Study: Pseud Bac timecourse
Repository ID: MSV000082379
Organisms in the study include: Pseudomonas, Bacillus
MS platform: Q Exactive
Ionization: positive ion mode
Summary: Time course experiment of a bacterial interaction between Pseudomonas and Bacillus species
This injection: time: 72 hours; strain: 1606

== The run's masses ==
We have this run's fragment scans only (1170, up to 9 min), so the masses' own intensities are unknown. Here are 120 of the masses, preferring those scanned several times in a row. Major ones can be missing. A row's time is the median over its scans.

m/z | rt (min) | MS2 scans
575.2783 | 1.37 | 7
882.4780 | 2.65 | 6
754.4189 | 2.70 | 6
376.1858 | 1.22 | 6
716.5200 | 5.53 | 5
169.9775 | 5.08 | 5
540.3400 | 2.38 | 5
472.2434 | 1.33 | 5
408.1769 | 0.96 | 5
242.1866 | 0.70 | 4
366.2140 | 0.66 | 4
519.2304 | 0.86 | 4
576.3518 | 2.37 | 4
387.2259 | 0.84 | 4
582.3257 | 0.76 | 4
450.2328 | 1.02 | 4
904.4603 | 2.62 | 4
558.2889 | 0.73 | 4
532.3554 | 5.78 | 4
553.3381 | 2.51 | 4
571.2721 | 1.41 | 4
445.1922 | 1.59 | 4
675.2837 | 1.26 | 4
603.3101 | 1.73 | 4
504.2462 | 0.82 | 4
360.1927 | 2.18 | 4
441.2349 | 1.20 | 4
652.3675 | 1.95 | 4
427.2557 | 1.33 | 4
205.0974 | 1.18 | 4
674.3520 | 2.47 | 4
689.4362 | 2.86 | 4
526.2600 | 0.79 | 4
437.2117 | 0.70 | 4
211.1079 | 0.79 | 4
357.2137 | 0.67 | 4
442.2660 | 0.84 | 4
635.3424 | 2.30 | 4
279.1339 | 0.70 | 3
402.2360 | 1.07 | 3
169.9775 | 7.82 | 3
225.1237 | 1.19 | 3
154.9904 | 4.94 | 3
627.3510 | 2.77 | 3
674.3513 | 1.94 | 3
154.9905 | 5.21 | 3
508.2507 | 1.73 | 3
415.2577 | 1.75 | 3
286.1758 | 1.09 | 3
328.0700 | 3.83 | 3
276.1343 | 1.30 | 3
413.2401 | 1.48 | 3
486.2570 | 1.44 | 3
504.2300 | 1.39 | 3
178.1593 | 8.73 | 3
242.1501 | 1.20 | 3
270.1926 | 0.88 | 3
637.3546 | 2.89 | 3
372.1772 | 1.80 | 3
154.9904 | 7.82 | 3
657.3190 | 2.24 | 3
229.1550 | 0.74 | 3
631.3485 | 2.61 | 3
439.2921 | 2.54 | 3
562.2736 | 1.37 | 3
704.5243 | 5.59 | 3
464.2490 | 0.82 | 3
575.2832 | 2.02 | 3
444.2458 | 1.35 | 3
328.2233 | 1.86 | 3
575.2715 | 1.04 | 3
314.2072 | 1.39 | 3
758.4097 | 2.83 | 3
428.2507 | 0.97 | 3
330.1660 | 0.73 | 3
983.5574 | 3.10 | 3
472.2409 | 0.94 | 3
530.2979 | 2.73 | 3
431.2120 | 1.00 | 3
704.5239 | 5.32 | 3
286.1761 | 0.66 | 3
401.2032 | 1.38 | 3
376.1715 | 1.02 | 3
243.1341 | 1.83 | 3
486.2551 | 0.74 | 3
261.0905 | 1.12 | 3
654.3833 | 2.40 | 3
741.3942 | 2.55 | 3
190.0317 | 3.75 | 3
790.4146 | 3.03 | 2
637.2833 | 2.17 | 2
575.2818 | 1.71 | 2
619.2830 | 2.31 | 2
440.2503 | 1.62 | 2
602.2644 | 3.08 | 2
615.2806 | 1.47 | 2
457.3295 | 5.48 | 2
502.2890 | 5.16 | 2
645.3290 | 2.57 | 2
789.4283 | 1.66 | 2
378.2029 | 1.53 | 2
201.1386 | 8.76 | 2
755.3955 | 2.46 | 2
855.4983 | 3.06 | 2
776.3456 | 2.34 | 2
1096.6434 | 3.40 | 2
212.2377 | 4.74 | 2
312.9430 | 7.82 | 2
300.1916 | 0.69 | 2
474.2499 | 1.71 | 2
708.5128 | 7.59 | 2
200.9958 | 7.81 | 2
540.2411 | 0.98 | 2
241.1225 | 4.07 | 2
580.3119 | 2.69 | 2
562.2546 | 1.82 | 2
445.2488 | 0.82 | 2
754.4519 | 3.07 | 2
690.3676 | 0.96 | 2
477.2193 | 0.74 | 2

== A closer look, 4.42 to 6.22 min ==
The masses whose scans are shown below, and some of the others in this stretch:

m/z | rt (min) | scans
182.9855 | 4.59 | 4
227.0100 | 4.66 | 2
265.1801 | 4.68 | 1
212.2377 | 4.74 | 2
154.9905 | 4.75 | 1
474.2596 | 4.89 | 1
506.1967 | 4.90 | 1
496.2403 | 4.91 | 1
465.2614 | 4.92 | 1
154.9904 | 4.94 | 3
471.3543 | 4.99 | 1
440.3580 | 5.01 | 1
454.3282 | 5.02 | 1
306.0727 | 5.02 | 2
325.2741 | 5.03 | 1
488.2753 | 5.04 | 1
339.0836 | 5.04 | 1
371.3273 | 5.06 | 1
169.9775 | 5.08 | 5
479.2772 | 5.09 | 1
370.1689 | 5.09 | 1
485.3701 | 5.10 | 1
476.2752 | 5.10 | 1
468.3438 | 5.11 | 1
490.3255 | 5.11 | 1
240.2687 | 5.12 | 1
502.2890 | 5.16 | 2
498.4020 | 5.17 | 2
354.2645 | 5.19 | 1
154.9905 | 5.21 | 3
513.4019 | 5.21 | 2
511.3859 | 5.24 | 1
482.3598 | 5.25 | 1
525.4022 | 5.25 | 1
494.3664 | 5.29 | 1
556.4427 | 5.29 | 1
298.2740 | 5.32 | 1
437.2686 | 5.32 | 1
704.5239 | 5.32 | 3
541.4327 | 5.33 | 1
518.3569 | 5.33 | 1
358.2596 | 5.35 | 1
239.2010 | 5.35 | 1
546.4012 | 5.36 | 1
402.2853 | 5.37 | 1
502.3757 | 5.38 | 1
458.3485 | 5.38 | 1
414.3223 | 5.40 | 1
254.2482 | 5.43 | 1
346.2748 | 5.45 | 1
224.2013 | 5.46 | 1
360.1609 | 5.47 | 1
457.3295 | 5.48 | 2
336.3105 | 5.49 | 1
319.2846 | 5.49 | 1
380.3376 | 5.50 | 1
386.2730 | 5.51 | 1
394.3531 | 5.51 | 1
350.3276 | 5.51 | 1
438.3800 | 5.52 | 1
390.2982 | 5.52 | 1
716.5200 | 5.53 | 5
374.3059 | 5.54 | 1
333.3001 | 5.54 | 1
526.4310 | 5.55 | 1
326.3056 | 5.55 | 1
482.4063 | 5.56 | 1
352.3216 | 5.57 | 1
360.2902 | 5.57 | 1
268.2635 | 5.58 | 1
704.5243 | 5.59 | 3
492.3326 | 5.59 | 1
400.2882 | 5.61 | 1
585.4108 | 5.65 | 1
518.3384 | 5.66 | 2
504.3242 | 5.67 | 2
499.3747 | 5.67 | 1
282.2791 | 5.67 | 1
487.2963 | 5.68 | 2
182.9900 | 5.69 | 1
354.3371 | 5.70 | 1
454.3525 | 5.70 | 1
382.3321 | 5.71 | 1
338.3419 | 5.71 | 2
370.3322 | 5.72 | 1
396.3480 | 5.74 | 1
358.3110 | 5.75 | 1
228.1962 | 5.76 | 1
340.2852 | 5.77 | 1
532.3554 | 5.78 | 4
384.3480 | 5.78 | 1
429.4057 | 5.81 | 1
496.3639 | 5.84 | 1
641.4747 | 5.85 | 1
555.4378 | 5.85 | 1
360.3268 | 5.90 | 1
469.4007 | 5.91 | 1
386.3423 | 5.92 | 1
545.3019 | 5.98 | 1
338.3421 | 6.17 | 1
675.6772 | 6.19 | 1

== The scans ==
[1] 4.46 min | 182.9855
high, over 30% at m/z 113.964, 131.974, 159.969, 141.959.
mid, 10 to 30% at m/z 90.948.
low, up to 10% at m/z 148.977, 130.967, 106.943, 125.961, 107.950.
Reads as inorganic or metal-containing ion.

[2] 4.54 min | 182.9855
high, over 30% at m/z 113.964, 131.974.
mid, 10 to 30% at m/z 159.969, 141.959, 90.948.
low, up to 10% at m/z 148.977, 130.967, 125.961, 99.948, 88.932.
Reads as inorganic or metal-containing ion.

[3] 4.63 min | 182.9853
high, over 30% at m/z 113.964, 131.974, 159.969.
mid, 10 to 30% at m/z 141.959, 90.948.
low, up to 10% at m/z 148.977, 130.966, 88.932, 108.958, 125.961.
Reads as inorganic or metal-containing ion.

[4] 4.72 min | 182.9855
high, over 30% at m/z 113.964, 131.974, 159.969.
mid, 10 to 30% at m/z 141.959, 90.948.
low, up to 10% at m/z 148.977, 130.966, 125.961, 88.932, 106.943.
Reads as inorganic or metal-containing ion.

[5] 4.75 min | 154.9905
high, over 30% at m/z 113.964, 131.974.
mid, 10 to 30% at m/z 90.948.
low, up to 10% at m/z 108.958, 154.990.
Reads as inorganic or metal-containing ion.

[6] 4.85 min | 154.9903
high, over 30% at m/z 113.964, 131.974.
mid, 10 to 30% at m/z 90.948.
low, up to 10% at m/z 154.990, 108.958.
Reads as inorganic or metal-containing ion.

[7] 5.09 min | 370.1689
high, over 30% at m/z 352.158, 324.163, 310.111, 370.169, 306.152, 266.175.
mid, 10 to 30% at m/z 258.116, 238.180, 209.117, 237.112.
Ion C18H28NO5S+, likely [M+H]+ of C18H27NO5S; structure open. Class: Carboxylic acids and derivatives.
Annotated peaks: 370.169 C18H28NO5S+ precursor; 352.158 C18H26NO4S+; 324.163 C17H26NO3S+; 310.111 C15H20NO4S+; 306.152 C17H24NO2S+; 266.175 C15H24NO3+; 258.116 C12H20NO3S+; 238.180 C14H24NO2+; 237.112 C13H17O4+; 209.117 C12H17O3+

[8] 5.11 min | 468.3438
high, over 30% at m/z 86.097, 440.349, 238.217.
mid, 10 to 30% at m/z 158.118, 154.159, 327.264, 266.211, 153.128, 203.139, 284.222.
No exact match. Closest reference: Xefoampeptide B, CCCCCCCC1CC(=O)NC(CC(C)C)C(=O)NC(CC(C)C)C(=O)NC(C(C)C)C(=O)O1 ([M+H]+ 496.3745), shifted by -28.0313 (-C2H4). Formula C25H45N3O5, [M+H]+. Treat the relationship as a lead only.
Annotated peaks: 440.349 C24H46N3O4+; 327.264 C18H35N2O3+; 284.222 C16H30NO3+; 266.211 C16H28NO2+; 238.217 C15H28NO+; 203.139 C9H19N2O3+; 158.118 C8H16NO2+; 154.159 C10H20N+; 153.128 C10H17O+

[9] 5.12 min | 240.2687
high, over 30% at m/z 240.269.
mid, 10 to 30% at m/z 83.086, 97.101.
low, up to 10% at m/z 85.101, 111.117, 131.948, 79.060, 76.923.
Ion formula C16H34N+; adduct and structure open.
Annotated peaks: 240.269 C16H34N+ precursor; 111.117 C8H15+; 97.101 C7H13+; 85.101 C6H13+; 83.086 C6H11+

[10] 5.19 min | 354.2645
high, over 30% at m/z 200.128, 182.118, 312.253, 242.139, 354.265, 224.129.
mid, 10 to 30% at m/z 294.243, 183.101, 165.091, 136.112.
Ion formula C20H36NO4+; adduct and structure open.
Annotated peaks: 354.265 C20H36NO4+ precursor; 312.253 C18H34NO3+; 294.243 C18H32NO2+; 242.139 C12H20NO4+; 224.129 C12H18NO3+; 200.128 C10H18NO3+; 183.101 C10H15O3+; 182.118 C10H16NO2+; 165.091 C10H13O2+; 136.112 C9H14N+

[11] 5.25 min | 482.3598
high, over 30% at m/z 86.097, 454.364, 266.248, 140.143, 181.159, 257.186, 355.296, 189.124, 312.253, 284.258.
Ion C26H48N3O5+, likely [M+H]+ of C26H47N3O5; structure open.
Annotated peaks: 454.364 C25H48N3O4+; 355.296 C20H39N2O3+; 312.253 C18H34NO3+; 284.258 C17H34NO2+; 266.248 C17H32NO+; 257.186 C13H25N2O3+; 189.124 C8H17N2O3+; 181.159 C12H21O+; 140.143 C9H18N+; 86.097 C5H12N+

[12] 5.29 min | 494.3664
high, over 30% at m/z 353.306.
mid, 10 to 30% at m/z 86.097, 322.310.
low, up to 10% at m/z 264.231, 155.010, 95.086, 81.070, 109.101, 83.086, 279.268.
Tentative formulas, best first: C29H52NO3S+, score 0.79. Top candidate: [M+H]+ of C29H51NO3S. If C29H52NO3S+: assigned product ions: 353.306 C22H41O3+, 322.310 C21H40NO+, 264.231 C17H30NO+, 109.101 C8H13+, 95.086 C7H11+, 86.097 C5H12N+, 81.070 C6H9+.

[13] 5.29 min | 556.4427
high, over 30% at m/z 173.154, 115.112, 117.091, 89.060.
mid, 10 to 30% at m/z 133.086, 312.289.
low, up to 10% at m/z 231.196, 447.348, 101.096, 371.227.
Ion C28H62NO9+, likely [M+NH4]+ of C28H58O9; structure open.
Chance of each structure for C28H58O9 [M+NH4]+: 0.26 CCCCOCC(C)OCC(C)OCC(C)OCC(C)OCC(C)OCC(C)OCC(C)OCC(C)O; 0.06 CCCCOC(C)COC(C)COC(C)COC(C)COC(C)COC(C)COC(C)COC(C)CO; 0.68 something else
Annotated peaks: 371.227 C16H35O9+; 231.196 C13H27O3+; 173.154 C10H21O2+; 133.086 C6H13O3+; 117.091 C6H13O2+; 115.112 C7H15O+; 101.096 C6H13O+; 89.060 C4H9O2+

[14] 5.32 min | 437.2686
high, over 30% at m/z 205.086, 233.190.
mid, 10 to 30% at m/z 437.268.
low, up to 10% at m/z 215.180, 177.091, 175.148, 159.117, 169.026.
Ion formula C28H37O4+; adduct and structure open.
Annotated peaks: 437.268 C28H37O4+ precursor; 233.190 C16H25O+; 215.180 C16H23+; 205.086 C12H13O3+; 177.091 C11H13O2+; 175.148 C13H19+

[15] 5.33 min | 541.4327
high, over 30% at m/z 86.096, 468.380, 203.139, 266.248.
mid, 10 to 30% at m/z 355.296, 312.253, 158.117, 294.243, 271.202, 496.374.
Ion C29H57N4O5+, likely [M+NH4]+ of C29H53N3O5; structure open.
Annotated peaks: 496.374 C27H50N3O5+; 468.380 C26H50N3O4+; 355.296 C20H39N2O3+; 312.253 C18H34NO3+; 294.243 C18H32NO2+; 271.202 C14H27N2O3+; 266.248 C17H32NO+; 203.139 C9H19N2O3+; 158.117 C8H16NO2+; 86.096 C5H12N+

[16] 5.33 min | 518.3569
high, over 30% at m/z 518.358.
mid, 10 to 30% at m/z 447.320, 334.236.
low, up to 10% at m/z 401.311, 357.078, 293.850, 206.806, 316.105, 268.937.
Ion C27H49N3NaO5+, likely [M+Na]+ of C27H49N3O5; structure open. Class: Peptidomimetics. Another ion of the same compound would help confirm this.
Annotated peaks: 518.358 C27H49N3NaO5+ precursor; 447.320 C24H44N2NaO4+

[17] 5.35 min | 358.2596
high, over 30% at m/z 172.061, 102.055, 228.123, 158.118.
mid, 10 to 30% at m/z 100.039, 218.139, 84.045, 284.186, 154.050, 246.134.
Ion C19H36NO5+, likely [M+H]+ of C19H35NO5; structure open.
Annotated peaks: 284.186 C15H26NO4+; 246.134 C11H20NO5+; 228.123 C11H18NO4+; 218.139 C10H20NO4+; 172.061 C7H10NO4+; 158.118 C8H16NO2+; 154.050 C7H8NO3+; 102.055 C4H8NO2+; 100.039 C4H6NO2+; 84.045 C4H6NO+

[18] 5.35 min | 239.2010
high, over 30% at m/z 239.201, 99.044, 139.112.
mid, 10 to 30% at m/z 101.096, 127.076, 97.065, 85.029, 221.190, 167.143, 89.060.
Ion formula C15H27O2+; adduct and structure open.
Annotated peaks: 239.201 C15H27O2+ precursor; 221.190 C15H25O+; 167.143 C11H19O+; 139.112 C9H15O+; 127.076 C7H11O2+; 101.096 C6H13O+; 99.044 C5H7O2+; 97.065 C6H9O+; 85.029 C4H5O2+

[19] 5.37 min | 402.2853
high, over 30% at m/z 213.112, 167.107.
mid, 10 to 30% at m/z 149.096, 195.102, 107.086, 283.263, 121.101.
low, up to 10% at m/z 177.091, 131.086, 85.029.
Best ion formula, uncertain: C21H40NO6+.
Annotated peaks: 283.263 C18H35O2+; 213.112 C11H17O4+; 195.102 C11H15O3+; 177.091 C11H13O2+; 167.107 C10H15O2+; 149.096 C10H13O+; 131.086 C10H11+; 121.101 C9H13+; 107.086 C8H11+

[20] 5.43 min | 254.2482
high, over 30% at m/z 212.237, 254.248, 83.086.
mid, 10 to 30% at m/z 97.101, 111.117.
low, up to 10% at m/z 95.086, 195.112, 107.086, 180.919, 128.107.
Ion formula C16H32NO+; adduct and structure open.
Annotated peaks: 254.248 C16H32NO+ precursor; 212.237 C14H30N+; 111.117 C8H15+; 97.101 C7H13+; 83.086 C6H11+

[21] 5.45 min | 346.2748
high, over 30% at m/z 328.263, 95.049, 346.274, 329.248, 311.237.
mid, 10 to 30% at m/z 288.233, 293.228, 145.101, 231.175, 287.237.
Ion formula C22H36NO2+; adduct and structure open.
Annotated peaks: 346.274 C22H36NO2+ precursor; 329.248 C22H33O2+; 328.263 C22H34NO+; 311.237 C22H31O+; 293.228 C22H29+; 288.233 C19H30NO+; 287.237 C20H31O+; 231.175 C16H23O+; 145.101 C11H13+; 95.049 C6H7O+

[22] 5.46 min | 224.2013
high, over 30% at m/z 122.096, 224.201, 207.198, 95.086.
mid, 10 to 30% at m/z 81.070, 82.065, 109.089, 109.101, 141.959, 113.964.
Ion C14H26NO+, likely [M+H]+ of C14H25NO; structure open.
Annotated peaks: 224.201 C14H26NO+ precursor; 122.096 C8H12N+; 109.101 C8H13+; 95.086 C7H11+; 82.065 C5H8N+; 81.070 C6H9+

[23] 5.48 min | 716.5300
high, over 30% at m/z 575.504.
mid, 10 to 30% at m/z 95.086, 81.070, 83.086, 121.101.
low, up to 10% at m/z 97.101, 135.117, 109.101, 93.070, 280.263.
Tentative formulas, best first: C39H74NO10+, score 0.71. If C39H74NO10+: assigned product ions: 575.504 C37H67O4+, 135.117 C10H15+, 121.101 C9H13+, 109.101 C8H13+, 97.101 C7H13+, 95.086 C7H11+, 93.070 C7H9+, 83.086 C6H11+, 81.070 C6H9+.

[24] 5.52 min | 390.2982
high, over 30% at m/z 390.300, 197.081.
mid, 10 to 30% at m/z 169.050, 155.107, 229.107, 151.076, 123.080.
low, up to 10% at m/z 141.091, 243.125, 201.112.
Ion formula C22H41NNaO3+; adduct and structure open. Another ion of the same compound would help confirm this.

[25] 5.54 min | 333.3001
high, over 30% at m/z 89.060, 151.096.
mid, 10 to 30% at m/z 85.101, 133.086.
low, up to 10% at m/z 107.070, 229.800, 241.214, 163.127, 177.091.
Tentatively 2-[2-(2-tridecoxyethoxy)ethoxy]ethanol, CCCCCCCCCCCCCOCCOCCOCCO or a related isomer (C19H40O4, [M+H]+).
Annotated peaks: 151.096 C6H15O4+; 107.070 C4H11O3+; 85.101 C6H13+

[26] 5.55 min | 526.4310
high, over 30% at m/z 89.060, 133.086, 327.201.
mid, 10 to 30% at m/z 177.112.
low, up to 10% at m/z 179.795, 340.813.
Ion C27H60NO8+, likely [M+NH4]+ of C27H56O8; structure open. Class: Organooxygen compounds.
Chance of each structure for C27H56O8 [M+NH4]+: 0.19 CCCCCCCCCCCCCOCCOCCOCCOCCOCCOCCOCCO; 0.10 CCCCCCCCCCCC(C)OCCOCCOCCOCCOCCOCCOCCO (in silico); 0.71 something else
Annotated peaks: 327.201 C14H31O8+

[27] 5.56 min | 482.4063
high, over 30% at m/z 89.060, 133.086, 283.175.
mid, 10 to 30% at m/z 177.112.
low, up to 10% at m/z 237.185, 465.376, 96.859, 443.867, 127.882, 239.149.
Ion C25H56NO7+, likely [M+NH4]+ of C25H52O7; structure open. Class: Organooxygen compounds.
Chance of each structure for C25H52O7 [M+NH4]+: 0.28 CCCCCCCCCCCCCOCCOCCOCCOCCOCCOCCO; 0.06 CCCCCCCCCCCC(C)OCCOCCOCCOCCOCCOCCO (in silico); 0.66 something else
Annotated peaks: 283.175 C12H27O7+; 237.185 C15H25O2+

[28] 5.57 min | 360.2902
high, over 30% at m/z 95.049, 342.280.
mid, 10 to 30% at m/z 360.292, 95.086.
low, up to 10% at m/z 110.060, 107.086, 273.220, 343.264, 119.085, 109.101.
Ion formula C23H38NO2+; adduct and structure open.
Annotated peaks: 360.292 C23H38NO2+ precursor; 343.264 C23H35O2+; 342.280 C23H36NO+; 273.220 C19H29O+; 119.085 C9H11+; 110.060 C6H8NO+; 109.101 C8H13+; 107.086 C8H11+; 95.086 C7H11+; 95.049 C6H7O+

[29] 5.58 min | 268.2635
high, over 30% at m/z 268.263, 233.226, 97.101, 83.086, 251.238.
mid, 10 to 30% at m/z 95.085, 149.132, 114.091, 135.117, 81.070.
Ion formula C17H34NO+; adduct and structure open. Class: Fatty Acyls.
Annotated peaks: 268.263 C17H34NO+ precursor; 251.238 C17H31O+; 233.226 C17H29+; 135.117 C10H15+; 114.091 C6H12NO+; 97.101 C7H13+; 95.085 C7H11+; 83.086 C6H11+; 81.070 C6H9+

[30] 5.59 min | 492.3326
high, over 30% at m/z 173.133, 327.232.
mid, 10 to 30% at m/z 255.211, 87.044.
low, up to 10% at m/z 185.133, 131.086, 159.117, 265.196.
Ion formula C28H46NO6+; adduct and structure open. Class: Prenol lipids.
Annotated peaks: 327.232 C22H31O2+; 255.211 C19H27+; 185.133 C14H17+; 173.133 C13H17+; 87.044 C4H7O2+

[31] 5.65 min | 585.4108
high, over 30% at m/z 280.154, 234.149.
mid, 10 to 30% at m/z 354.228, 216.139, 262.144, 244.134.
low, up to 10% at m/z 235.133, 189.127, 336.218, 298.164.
Tentative formulas, best first: C31H57N2O8+, score 0.47.

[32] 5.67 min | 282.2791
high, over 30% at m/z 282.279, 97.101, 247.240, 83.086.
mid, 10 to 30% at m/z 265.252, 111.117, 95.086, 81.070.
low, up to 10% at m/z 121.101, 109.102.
Ion C18H36NO+, likely [M+H]+ of C18H35NO; structure open. Class: Fatty Acyls.
Annotated peaks: 282.279 C18H36NO+ precursor; 265.252 C18H33O+; 121.101 C9H13+; 111.117 C8H15+; 109.102 C8H13+; 97.101 C7H13+; 95.086 C7H11+; 83.086 C6H11+; 81.070 C6H9+

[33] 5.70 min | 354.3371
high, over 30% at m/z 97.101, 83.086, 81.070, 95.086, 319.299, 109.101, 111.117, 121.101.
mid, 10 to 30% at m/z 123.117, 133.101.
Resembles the [M+H]+ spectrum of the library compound (NCCCCCCCCCCCCCCCC(=O)C1CCCCC1, m/z 338.3417); the precursor differs by +O. That gives C22H43NO2 ([M+H]+). Treat the relationship as a lead only.
Annotated peaks: 319.299 C22H39O+; 123.117 C9H15+; 121.101 C9H13+; 111.117 C8H15+; 109.101 C8H13+; 97.101 C7H13+; 95.086 C7H11+; 83.086 C6H11+; 81.070 C6H9+

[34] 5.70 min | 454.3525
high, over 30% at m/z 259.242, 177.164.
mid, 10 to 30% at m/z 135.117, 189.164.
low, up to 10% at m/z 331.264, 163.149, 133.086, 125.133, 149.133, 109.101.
Ion C26H48NO5+, likely [M+NH4]+ of C26H44O5; structure open. Class: Prenol lipids.
Chance of each structure for C26H44O5 [M+NH4]+: 0.12 CC(C)C1=CC2CCC3C(C)(C(=O)OCCOCCOCCO)CCCC3(C)C2CC1 (in silico); 0.88 something else
Annotated peaks: 259.242 C19H31+; 189.164 C14H21+; 177.164 C13H21+; 163.149 C12H19+; 149.133 C11H17+; 135.117 C10H15+; 125.133 C9H17+; 109.101 C8H13+

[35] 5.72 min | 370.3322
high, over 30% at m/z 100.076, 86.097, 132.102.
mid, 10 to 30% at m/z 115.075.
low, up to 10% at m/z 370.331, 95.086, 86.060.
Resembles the [M+H-H2O]+ spectrum of 3-hydroxytetradecanoyl leucine (CCCCCCCCCCCC(O)CC(=O)NC(CC(C)C)C(=O)O, m/z 340.2846); the precursor differs by +C2H6. That gives C22H44NO3+. The link is tentative.
Annotated peaks: 370.331 C22H44NO3+ precursor; 132.102 C6H14NO2+; 115.075 C6H11O2+; 100.076 C5H10NO+; 95.086 C7H11+; 86.097 C5H12N+; 86.060 C4H8NO+

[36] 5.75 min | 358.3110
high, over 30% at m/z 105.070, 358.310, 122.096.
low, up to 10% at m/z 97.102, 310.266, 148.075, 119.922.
Ion C24H40NO+, likely [M+H]+ of C24H39NO; structure open.
Annotated peaks: 358.310 C24H40NO+ precursor; 122.096 C8H12N+; 105.070 C8H9+; 97.102 C7H13+

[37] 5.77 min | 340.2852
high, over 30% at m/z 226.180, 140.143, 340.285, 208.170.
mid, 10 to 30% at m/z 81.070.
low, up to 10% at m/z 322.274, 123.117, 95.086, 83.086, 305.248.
Ion formula C20H38NO3+; adduct and structure open.
Annotated peaks: 340.285 C20H38NO3+ precursor; 322.274 C20H36NO2+; 305.248 C20H33O2+; 226.180 C13H24NO2+; 208.170 C13H22NO+; 140.143 C9H18N+; 123.117 C9H15+; 95.086 C7H11+; 83.086 C6H11+; 81.070 C6H9+

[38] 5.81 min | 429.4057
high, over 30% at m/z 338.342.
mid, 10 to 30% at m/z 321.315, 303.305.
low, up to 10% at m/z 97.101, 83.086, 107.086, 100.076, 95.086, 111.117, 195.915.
Ion formula C25H53N2O3+; adduct and structure open.
Annotated peaks: 338.342 C22H44NO+; 321.315 C22H41O+; 303.305 C22H39+; 107.086 C8H11+; 97.101 C7H13+; 83.086 C6H11+

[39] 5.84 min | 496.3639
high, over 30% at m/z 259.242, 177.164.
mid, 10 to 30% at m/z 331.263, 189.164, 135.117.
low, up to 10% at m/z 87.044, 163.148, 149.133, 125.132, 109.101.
Ion formula C28H50NO6+; adduct and structure open. Class: Prenol lipids.
Annotated peaks: 331.263 C22H35O2+; 259.242 C19H31+; 189.164 C14H21+; 177.164 C13H21+; 163.148 C12H19+; 135.117 C10H15+; 87.044 C4H7O2+

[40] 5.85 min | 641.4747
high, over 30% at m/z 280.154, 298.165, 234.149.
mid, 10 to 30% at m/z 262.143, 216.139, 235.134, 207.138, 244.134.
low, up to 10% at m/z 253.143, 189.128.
Best ion formula, uncertain: C35H65N2O8+.
Annotated peaks: 298.165 C15H24NO5+; 280.154 C15H22NO4+; 262.143 C15H20NO3+; 253.143 C14H21O4+; 244.134 C15H18NO2+; 235.134 C14H19O3+; 234.149 C14H20NO2+; 216.139 C14H18NO+; 207.138 C13H19O2+; 189.128 C13H17O+

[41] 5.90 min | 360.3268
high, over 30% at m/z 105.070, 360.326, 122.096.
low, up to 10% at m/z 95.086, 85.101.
Ion C24H42NO+, likely [M+H]+ of C24H41NO; structure open. Class: Fatty Acyls.
Annotated peaks: 360.326 C24H42NO+ precursor; 122.096 C8H12N+; 105.070 C8H9+; 95.086 C7H11+

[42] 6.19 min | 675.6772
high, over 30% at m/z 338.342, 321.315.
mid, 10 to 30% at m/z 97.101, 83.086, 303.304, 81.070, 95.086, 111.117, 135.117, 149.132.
Ion formula C44H87N2O2+; adduct and structure open. Class: Fatty Acyls.
Annotated peaks: 338.342 C22H44NO+; 321.315 C22H41O+; 303.304 C22H39+; 149.132 C11H17+; 135.117 C10H15+; 111.117 C8H15+; 97.101 C7H13+; 95.086 C7H11+; 83.086 C6H11+; 81.070 C6H9+

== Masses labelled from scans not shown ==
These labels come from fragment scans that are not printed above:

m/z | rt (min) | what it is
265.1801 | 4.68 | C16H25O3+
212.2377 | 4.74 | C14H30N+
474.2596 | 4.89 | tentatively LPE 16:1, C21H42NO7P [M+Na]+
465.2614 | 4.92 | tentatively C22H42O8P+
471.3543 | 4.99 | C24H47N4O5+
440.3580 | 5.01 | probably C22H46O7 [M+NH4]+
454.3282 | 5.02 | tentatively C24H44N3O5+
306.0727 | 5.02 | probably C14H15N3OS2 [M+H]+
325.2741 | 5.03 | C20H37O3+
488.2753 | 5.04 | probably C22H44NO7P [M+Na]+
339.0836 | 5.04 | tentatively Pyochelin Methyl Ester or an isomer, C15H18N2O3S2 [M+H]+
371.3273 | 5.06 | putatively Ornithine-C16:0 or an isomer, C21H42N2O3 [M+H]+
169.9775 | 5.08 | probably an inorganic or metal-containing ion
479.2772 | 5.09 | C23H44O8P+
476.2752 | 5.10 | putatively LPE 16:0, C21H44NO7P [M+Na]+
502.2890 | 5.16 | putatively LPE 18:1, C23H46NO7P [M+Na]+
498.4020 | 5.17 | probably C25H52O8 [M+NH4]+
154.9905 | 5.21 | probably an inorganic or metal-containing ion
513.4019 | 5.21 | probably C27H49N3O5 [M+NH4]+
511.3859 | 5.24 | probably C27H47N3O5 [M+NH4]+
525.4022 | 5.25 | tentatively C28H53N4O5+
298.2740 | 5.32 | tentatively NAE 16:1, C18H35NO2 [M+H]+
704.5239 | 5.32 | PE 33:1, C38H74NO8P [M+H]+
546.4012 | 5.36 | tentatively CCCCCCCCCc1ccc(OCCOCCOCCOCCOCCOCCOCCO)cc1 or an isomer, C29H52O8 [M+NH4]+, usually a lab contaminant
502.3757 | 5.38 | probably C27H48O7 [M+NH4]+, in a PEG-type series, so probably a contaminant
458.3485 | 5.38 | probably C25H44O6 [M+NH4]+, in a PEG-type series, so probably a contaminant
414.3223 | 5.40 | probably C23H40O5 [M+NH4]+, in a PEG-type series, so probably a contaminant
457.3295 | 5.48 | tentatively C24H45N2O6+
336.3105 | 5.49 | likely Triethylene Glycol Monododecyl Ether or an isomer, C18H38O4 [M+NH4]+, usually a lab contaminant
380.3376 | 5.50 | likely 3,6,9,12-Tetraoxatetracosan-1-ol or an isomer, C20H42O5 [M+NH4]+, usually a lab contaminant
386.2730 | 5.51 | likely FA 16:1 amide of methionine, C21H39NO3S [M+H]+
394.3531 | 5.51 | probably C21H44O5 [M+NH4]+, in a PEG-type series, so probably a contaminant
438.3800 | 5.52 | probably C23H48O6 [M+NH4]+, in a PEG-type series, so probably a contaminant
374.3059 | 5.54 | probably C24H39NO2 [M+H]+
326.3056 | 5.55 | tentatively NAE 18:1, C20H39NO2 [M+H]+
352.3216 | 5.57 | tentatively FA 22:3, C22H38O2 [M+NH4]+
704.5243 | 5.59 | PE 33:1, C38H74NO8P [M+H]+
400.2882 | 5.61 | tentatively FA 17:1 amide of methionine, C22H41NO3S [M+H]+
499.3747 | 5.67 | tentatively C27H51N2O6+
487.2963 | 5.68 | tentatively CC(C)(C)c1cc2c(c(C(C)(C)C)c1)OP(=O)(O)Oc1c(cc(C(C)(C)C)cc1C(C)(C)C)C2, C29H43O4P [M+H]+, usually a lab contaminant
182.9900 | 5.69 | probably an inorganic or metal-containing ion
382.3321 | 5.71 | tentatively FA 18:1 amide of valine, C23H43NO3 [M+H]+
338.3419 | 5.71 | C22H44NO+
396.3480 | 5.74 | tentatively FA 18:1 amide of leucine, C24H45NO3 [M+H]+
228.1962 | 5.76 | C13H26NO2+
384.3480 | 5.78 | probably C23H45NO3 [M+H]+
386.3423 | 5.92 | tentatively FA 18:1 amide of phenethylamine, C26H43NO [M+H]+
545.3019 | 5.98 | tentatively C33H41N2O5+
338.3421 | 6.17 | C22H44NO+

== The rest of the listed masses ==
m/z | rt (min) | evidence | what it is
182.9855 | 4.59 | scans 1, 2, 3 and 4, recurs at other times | probably an inorganic or metal-containing ion (perhaps background, or a peak's tail)
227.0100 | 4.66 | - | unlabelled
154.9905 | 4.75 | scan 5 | probably an inorganic or metal-containing ion
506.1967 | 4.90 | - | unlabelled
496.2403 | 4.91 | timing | probably [M+2Na-H]+ of the molecule that gives 474.2596 (tentatively LPE 16:1)
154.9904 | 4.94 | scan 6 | probably an inorganic or metal-containing ion
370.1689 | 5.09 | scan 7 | probably C18H27NO5S [M+H]+
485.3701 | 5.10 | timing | probably [M+NH4]+ of the molecule that gives 468.3438 (C25H45N3O5)
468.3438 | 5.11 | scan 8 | probably C25H45N3O5 [M+H]+
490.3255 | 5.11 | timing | probably [M+Na]+ of the molecule that gives 468.3438 (C25H45N3O5)
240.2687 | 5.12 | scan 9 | C16H34N+
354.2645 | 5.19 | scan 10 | C20H36NO4+
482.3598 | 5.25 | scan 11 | probably C26H47N3O5 [M+H]+
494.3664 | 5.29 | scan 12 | unlabelled
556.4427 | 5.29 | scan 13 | probably C28H58O9 [M+NH4]+
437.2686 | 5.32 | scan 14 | C28H37O4+
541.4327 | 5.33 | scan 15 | probably C29H53N3O5 [M+NH4]+
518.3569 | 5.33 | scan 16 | probably C27H49N3O5 [M+Na]+
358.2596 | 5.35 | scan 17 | probably C19H35NO5 [M+H]+
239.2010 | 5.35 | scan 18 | C15H27O2+
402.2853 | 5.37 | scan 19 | tentatively C21H40NO6+
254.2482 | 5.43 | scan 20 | C16H32NO+
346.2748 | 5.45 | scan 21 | C22H36NO2+
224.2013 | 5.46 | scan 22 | probably C14H25NO [M+H]+
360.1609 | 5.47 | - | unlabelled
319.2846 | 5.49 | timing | probably [M+H]+ of the molecule that gives 336.3105 (likely Triethylene Glycol Monododecyl Ether or an isomer), usually a lab contaminant
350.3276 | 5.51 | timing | probably [M+NH4]+ of the molecule that gives 333.3001 (tentatively 2-[2-(2-tridecoxyethoxy)ethoxy]ethanol or an isomer), usually a lab contaminant
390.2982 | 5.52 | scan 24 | probably C22H41NNaO3+
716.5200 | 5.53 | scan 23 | unlabelled
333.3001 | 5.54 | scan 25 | tentatively 2-[2-(2-tridecoxyethoxy)ethoxy]ethanol or an isomer, C19H40O4 [M+H]+, usually a lab contaminant
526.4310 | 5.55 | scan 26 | probably C27H56O8 [M+NH4]+, in a PEG-type series, so probably a contaminant
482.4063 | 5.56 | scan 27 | probably C25H52O7 [M+NH4]+, in a PEG-type series, so probably a contaminant
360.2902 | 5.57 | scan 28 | C23H38NO2+
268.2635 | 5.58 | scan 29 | C17H34NO+
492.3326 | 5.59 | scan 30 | C28H46NO6+
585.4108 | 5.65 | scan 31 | unlabelled
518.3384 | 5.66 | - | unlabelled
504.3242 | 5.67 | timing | probably [M+NH4]+ of the molecule that gives 487.2963 (C29H43O4P), usually a lab contaminant
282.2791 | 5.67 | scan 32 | probably C18H35NO [M+H]+
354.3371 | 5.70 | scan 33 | probably C22H43NO2 [M+H]+
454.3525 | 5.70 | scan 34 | probably C26H44O5 [M+NH4]+
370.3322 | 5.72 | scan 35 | C22H44NO3+
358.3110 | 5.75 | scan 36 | probably C24H39NO [M+H]+
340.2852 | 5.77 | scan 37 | C20H38NO3+
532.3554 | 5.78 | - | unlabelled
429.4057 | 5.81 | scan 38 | C25H53N2O3+
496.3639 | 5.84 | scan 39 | C28H50NO6+
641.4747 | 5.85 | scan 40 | tentatively C35H65N2O8+
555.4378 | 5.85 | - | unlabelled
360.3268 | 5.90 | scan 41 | probably C24H41NO [M+H]+
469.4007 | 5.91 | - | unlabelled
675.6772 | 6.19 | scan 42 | C44H87N2O2+

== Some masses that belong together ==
- At 4.89 min, 2 masses probably come from one molecule, tentatively LPE 16:1 (C21H42NO7P): 474.2596 [M+Na]+ and 496.2403 [M+2Na-H]+.
- At 5.11 min, 3 masses probably come from one molecule, C25H45N3O5: 468.3438 [M+H]+, 490.3255 [M+Na]+ and 485.3701 [M+NH4]+.
- At 5.49 min, 2 masses probably come from one molecule, likely Triethylene Glycol Monododecyl Ether or an isomer (C18H38O4), usually a lab contaminant: 336.3105 [M+NH4]+ and 319.2846 [M+H]+.
- At 5.54 min, 2 masses probably come from one molecule, tentatively 2-[2-(2-tridecoxyethoxy)ethoxy]ethanol or an isomer (C19H40O4), usually a lab contaminant: 333.3001 [M+H]+ and 350.3276 [M+NH4]+.
- At 5.68 min, 2 masses probably come from one molecule, tentatively CC(C)(C)c1cc2c(c(C(C)(C)C)c1)OP(=O)(O)Oc1c(cc(C(C)(C)C)cc1C(C)(C)C)C2 (C29H43O4P), usually a lab contaminant: 487.2963 [M+H]+ and 504.3242 [M+NH4]+.